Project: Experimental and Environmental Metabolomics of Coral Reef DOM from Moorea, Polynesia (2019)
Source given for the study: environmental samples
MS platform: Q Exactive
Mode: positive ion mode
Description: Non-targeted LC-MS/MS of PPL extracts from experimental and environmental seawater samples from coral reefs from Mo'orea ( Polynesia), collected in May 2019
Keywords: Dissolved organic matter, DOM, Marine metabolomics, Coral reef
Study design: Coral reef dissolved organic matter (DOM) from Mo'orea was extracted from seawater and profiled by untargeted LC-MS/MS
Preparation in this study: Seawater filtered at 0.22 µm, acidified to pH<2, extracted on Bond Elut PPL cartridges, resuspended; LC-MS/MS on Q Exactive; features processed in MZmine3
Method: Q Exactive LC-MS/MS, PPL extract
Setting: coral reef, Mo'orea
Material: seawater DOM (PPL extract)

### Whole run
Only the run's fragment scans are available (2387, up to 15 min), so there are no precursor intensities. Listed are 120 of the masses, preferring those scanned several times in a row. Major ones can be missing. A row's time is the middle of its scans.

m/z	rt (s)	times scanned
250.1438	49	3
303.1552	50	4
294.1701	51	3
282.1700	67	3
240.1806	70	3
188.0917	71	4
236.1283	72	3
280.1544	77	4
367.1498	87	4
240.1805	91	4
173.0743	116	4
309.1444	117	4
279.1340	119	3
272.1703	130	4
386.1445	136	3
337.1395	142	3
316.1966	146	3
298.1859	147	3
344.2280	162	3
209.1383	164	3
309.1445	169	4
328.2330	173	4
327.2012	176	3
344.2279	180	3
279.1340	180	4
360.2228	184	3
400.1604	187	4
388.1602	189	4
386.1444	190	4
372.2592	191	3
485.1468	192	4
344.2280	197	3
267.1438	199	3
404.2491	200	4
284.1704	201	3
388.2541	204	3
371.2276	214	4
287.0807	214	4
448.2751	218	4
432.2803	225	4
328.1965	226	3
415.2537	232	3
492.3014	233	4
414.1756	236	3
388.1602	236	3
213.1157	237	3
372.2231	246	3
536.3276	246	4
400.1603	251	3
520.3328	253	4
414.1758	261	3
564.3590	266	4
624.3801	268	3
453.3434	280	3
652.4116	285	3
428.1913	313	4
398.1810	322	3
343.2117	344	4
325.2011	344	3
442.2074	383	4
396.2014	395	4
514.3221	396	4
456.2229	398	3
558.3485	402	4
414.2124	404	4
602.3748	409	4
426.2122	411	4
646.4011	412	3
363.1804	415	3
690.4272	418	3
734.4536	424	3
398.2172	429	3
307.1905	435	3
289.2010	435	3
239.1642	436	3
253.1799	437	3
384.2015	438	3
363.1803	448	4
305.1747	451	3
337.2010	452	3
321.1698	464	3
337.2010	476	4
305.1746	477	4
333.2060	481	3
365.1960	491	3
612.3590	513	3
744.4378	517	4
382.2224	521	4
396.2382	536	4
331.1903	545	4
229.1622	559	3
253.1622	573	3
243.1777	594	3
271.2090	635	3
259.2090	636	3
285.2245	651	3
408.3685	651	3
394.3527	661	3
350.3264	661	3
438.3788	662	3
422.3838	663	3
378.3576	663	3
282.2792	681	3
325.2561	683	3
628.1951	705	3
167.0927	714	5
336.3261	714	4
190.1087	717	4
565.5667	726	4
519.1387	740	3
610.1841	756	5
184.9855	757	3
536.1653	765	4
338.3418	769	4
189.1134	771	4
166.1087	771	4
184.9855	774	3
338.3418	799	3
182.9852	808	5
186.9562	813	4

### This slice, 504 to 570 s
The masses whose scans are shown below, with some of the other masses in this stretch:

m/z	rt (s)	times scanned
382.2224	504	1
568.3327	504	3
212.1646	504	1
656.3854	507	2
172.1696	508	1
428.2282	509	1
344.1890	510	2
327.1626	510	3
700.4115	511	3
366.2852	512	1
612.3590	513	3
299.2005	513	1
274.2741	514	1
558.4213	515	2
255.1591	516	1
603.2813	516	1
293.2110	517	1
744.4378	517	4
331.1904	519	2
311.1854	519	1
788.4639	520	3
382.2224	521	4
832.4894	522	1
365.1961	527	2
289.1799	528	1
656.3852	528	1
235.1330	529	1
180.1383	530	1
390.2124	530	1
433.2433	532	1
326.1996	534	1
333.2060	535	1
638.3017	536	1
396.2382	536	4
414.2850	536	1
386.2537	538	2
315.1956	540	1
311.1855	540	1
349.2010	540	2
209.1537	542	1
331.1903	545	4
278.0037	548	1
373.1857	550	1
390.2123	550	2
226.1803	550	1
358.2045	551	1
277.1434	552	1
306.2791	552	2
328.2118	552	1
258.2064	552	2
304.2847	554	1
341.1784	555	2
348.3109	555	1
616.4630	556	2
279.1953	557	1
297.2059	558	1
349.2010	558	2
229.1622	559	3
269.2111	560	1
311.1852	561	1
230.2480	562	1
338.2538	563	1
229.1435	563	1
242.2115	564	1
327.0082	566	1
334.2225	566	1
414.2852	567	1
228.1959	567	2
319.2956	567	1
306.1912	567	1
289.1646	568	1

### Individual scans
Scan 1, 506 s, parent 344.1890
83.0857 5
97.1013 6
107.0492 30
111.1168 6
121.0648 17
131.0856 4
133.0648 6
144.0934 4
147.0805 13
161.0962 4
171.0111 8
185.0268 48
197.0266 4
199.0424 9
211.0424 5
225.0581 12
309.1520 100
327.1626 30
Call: Best ion formula, uncertain: C17H30NO4S+. (p = 0.88)

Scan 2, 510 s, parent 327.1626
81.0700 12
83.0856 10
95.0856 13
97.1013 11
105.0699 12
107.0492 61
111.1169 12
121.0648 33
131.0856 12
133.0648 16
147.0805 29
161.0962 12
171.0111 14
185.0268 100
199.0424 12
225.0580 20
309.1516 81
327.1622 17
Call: Best ion formula, uncertain: C17H27O4S+. (p = 0.76)

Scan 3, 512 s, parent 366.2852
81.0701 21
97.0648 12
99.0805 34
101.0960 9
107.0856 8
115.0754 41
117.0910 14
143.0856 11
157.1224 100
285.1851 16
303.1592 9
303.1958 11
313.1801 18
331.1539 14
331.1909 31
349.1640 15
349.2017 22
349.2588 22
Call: Fragment formulas: 349.2588 C18H37O6+, 157.1224 C9H17O2+, 115.0754 C6H11O2+, 99.0805 C6H11O+. Ion C18H40NO6+, likely [M+NH4]+ of C18H36O6; structure open. (p = 0.95)

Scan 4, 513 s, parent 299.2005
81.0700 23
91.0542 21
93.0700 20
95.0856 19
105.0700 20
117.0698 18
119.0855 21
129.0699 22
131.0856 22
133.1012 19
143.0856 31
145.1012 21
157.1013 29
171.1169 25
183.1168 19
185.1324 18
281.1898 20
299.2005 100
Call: Fragment formulas: 157.1013 C12H13+, 143.0856 C11H11+. Ion formula C20H27O2+; adduct and structure open. (p = 1.00)

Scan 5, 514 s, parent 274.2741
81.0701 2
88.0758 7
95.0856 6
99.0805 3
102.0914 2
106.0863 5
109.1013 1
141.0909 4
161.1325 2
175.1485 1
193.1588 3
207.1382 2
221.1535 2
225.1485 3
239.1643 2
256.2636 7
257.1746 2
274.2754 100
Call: Ion formula C16H36NO2+; adduct and structure open. (p = 0.97)

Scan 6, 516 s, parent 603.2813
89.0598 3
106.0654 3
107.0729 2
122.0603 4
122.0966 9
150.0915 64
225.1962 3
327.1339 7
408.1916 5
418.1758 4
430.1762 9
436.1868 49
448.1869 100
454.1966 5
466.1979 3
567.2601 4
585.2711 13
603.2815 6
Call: Ion C33H39N4O7+, likely [M+H]+ of C33H38N4O7; structure open. (p = 0.99). Class: Tetrapyrroles and derivatives.
Structure candidates for C33H38N4O7 [M+H]+, most likely first: CCc1c(Cc2[nH]c3c(c2C)C(=O)CC3=C2N=C(C=C3NC(=O)C(C(O)CO)=C3C)C(C)C2CCC(=O)O)[nH]c(C=O)c1C (in silico), p=15% | other, p=85%

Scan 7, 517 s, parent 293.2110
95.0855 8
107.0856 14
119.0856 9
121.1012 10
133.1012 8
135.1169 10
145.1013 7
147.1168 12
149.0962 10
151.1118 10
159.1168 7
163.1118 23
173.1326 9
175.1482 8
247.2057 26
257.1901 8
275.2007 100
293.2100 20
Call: Ion formula C18H29O3+; adduct and structure open. (p = 1.00)

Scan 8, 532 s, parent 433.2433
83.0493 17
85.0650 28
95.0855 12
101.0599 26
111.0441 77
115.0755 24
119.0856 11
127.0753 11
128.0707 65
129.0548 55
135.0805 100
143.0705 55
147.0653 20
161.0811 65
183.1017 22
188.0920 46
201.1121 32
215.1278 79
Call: Ion formula C21H37O9+; adduct and structure open. (p = 0.98)

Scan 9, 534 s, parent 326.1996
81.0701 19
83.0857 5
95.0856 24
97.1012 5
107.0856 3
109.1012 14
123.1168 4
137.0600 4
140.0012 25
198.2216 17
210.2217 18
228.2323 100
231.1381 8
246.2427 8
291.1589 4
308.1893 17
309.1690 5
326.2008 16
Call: Ion C14H32NO5S+, likely [M+H]+ of C14H31NO5S; structure open. (p = 0.96) Class: Organic sulfuric acids and derivatives.

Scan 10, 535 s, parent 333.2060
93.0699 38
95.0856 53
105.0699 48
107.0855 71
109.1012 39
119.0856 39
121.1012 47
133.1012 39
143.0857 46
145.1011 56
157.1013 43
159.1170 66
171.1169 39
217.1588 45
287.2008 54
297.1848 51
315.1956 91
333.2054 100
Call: Peaks explained: 315.1956 C20H27O3+, 159.1170 C12H15+, 107.0855 C8H11+. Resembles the [M+H-H2O]+ spectrum of 12,15-dihydroxy-7-methyl-8-oxabicyclo[11.3.0]hexadeca-2,10-dien-9-one (CC1CCCC=CC2CC(O)CC2C(O)C=CC(=O)O1, m/z 263.1642); the precursor differs by +C4H6O. Ion formula C20H29O4+. The scaffold is a hypothesis.

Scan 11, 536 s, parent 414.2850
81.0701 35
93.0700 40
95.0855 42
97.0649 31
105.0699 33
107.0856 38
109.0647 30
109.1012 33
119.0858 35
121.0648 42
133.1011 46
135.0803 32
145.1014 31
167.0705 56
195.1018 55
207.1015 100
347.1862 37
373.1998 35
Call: Ion C22H40NO6+, likely [M+NH4]+ of C22H36O6; structure open. (p = 0.90)

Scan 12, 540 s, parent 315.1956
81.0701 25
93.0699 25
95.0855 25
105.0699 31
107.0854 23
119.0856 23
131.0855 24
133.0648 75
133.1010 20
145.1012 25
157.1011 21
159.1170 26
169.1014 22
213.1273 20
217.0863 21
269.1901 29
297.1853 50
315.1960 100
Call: Ion formula C20H27O3+; adduct and structure open. (p = 1.00)

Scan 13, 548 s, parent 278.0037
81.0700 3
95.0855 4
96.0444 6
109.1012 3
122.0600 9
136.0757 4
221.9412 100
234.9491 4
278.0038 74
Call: Mass differences fit C4H8 to 221.9412. Tentative formulas, best first: C13H9ClNO2S+ 0.78; C6H10NNaO8P+ 0.17. Top candidate: [M+H]+ of C13H8ClNO2S.

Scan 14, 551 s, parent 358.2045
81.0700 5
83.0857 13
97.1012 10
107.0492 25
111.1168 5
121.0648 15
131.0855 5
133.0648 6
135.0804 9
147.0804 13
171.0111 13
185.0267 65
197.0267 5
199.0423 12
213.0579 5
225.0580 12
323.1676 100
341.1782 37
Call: Assigned ions: 341.1782 C18H29O4S+, 323.1676 C18H27O3S+, 185.0267 C8H9O3S+. Ion formula C18H32NO4S+; adduct and structure open. (p = 0.99)

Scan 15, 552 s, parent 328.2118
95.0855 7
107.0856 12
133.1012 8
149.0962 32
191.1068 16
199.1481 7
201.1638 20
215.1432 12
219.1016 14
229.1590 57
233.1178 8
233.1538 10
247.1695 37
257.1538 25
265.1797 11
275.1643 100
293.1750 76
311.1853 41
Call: Assigned ions: 311.1853 C17H27O5+, 293.1750 C17H25O4+, 275.1643 C17H23O3+, 247.1695 C16H23O2+, 229.1590 C16H21O+, 149.0962 C10H13O+. Level 3: related to the [M+NH4]+ ion of Isolactarorufin, CC1(C)CC2C(C1)C(C)(O)C13CC1(COC3=O)C2O, with +C2H4O (+44.0262 Da). Likely C17H26O5, observed as [M+NH4]+. Treat the relationship as a lead only.

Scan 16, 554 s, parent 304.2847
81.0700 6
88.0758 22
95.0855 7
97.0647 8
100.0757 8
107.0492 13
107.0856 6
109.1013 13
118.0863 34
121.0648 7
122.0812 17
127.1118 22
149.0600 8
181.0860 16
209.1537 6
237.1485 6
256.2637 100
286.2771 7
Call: Best ion formula, uncertain: C17H38NO3+. (p = 0.85)

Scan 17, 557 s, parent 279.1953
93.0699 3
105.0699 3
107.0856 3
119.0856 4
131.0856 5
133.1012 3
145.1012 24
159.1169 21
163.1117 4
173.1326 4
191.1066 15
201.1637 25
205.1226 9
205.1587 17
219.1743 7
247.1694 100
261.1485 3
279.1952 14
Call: Assigned ions: 247.1694 C16H23O2+, 201.1637 C15H21+. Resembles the [M+H]+ spectrum of Methyl jasmonate (CCC=CCC1C(=O)CCC1CC(=O)OC, m/z 225.1485); the precursor differs by +C4H6. Likely C17H26O3, observed as [M+H]+. The formula is firmer than the structure.

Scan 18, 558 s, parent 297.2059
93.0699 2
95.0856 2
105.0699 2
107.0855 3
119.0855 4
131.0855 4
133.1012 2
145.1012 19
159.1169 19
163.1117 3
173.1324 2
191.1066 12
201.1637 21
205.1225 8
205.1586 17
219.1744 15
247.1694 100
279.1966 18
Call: Ion formula C17H29O4+; adduct and structure open. (p = 1.00)

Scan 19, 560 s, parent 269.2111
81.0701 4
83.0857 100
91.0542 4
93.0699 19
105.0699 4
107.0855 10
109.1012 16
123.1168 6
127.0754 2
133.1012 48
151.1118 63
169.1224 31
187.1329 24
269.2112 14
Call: Ion formula C16H29O3+; adduct and structure open. (p = 0.99)

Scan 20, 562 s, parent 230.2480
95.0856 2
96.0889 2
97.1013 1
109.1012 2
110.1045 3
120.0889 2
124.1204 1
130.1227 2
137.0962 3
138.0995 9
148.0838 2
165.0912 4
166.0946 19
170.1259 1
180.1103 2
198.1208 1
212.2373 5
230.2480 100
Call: Mass differences fit H2O to 212.2373. Ion formula C14H32NO+; adduct and structure open. This scan alone may not settle the call.

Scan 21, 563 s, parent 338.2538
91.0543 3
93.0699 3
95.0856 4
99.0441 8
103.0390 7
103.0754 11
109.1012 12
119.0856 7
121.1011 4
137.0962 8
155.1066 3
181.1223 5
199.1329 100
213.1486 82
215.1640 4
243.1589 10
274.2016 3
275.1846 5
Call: Ion C16H36NO6+, likely [M+NH4]+ of C16H32O6; structure open. Some main peaks are unassigned, so the spectrum may be mixed.

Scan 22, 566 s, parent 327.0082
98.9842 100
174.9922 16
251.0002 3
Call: Best ion formula, uncertain: C9H19Cl3O4P+. (p = 0.80).
Structure candidates for C9H18Cl3O4P [M+H]+, most likely first: Tris(2-chloropropyl) phosphate, CC(Cl)COP(=O)(OCC(C)Cl)OCC(C)Cl, p=39% | Tris(1-chloro-2-propyl)phosphate, CC(CCl)OP(=O)(OC(C)CCl)OC(C)CCl, p=17% | bis(1-chloropropan-2-yl) 2-chloropropyl phosphate, CC(Cl)COP(=O)(OC(C)CCl)OC(C)CCl, p=6% | 1-chloropropan-2-yl bis(2-chloropropyl) phosphate, CC(Cl)COP(=O)(OCC(C)Cl)OC(C)CCl, p=4% | Tris(3-chloropropyl) phosphate, O=P(OCCCCl)(OCCCCl)OCCCCl, p=4% | other, p=30%

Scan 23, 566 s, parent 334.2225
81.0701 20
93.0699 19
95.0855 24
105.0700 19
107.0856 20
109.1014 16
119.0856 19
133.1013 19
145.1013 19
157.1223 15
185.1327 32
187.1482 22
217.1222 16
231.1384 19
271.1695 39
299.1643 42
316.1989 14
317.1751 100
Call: Ion C16H32NO6+, likely [M+NH4]+ of C16H28O6; structure open. This scan alone may not settle the call. (p = 0.91)

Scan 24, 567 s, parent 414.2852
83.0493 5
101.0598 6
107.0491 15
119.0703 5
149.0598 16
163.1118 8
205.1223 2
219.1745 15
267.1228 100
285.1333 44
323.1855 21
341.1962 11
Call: Ion formula C22H40NO6+; adduct and structure open. Some main peaks are unassigned, so the spectrum may be mixed.

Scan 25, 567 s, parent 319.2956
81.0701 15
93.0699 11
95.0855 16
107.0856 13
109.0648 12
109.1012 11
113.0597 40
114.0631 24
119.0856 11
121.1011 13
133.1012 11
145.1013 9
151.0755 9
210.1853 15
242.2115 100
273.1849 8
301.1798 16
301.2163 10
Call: Ion formula C17H39N2O3+; adduct and structure open. Another ion of the same compound would help confirm this. (p = 0.93)

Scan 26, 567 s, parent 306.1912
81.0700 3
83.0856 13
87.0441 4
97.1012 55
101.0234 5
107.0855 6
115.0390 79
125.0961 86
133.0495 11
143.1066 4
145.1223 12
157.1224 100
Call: Assigned product ions: 157.1224 C9H17O2+, 145.1223 C8H17O2+, 125.0961 C8H13O+, 115.0390 C5H7O3+, 97.1012 C7H13+, 83.0856 C6H11+. Ion formula C14H28NO6+; adduct and structure open. (p = 1.00) Class: Fatty Acyls.

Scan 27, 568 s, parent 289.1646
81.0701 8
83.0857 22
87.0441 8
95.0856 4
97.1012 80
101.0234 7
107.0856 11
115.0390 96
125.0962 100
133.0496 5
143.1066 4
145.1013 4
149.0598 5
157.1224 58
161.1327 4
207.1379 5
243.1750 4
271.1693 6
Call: Ion C14H25O6+, likely [M+H]+ of C14H24O6; structure open. (p = 0.97)

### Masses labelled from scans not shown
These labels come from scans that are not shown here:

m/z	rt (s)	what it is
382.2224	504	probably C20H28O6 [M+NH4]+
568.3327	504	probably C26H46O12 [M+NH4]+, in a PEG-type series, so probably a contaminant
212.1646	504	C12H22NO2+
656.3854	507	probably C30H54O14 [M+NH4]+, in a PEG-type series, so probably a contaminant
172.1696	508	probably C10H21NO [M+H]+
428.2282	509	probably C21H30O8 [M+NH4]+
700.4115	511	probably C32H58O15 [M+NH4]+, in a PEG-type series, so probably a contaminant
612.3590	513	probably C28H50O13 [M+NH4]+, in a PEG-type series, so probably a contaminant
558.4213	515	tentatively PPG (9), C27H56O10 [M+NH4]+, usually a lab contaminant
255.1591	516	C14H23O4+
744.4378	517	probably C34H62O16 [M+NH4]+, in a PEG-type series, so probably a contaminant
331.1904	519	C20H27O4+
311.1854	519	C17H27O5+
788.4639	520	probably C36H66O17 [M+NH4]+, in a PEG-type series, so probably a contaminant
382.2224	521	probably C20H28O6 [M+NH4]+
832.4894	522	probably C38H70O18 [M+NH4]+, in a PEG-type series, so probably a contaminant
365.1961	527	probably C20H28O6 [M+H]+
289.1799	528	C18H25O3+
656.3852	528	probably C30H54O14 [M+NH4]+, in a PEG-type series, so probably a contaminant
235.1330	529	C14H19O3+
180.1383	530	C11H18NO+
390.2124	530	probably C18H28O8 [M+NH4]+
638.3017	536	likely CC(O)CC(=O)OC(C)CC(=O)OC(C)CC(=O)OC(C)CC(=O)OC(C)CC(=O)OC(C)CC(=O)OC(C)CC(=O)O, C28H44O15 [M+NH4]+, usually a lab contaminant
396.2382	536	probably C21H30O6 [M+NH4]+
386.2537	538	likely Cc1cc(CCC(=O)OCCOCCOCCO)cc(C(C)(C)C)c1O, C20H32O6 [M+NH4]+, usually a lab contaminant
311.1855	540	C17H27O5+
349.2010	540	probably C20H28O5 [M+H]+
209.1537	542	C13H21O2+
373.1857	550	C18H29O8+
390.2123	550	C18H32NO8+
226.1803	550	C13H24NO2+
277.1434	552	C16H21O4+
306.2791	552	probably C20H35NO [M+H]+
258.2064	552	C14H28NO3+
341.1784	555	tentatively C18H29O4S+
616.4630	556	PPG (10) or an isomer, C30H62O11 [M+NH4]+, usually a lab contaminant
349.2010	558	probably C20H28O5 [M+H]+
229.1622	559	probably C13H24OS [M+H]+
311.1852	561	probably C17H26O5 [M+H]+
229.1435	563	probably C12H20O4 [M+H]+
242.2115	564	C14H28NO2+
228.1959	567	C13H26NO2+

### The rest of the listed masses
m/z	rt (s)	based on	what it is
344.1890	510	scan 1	tentatively C17H30NO4S+
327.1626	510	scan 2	tentatively C17H27O4S+
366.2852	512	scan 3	probably C18H36O6 [M+NH4]+
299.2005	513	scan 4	C20H27O2+
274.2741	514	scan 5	C16H36NO2+
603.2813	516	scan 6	probably C33H38N4O7 [M+H]+
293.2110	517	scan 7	C18H29O3+
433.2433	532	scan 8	C21H37O9+
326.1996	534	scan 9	probably C14H31NO5S [M+H]+
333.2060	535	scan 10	C20H29O4+
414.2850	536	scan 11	probably C22H36O6 [M+NH4]+
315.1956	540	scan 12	C20H27O3+
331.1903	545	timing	probably [M+H-H2O]+ of the molecule that gives 349.2010 (C20H28O5)
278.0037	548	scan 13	unknown
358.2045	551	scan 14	C18H32NO4S+
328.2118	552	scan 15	probably C17H26O5 [M+NH4]+
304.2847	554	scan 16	tentatively C17H38NO3+
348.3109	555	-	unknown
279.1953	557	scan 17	probably C17H26O3 [M+H]+
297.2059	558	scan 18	C17H29O4+
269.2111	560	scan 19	C16H29O3+
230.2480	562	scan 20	probably C14H32NO+
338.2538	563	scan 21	probably C16H32O6 [M+NH4]+ (the spectrum may be mixed)
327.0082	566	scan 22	tentatively C9H19Cl3O4P+
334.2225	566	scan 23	probably C16H28O6 [M+NH4]+
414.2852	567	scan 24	probably C22H40NO6+ (the spectrum may be mixed)
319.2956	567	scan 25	probably C17H39N2O3+
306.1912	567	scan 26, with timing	probably [M+NH4]+ of the molecule that gives 289.1646 (C14H24O6)
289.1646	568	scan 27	probably C14H24O6 [M+H]+

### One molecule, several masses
- At 540 s, 2 masses probably come from one molecule, C20H28O5: 349.2010 [M+H]+ and 331.1903 [M+H-H2O]+.
- At 568 s, 2 masses probably come from one molecule, C14H24O6: 289.1646 [M+H]+ and 306.1912 [M+NH4]+.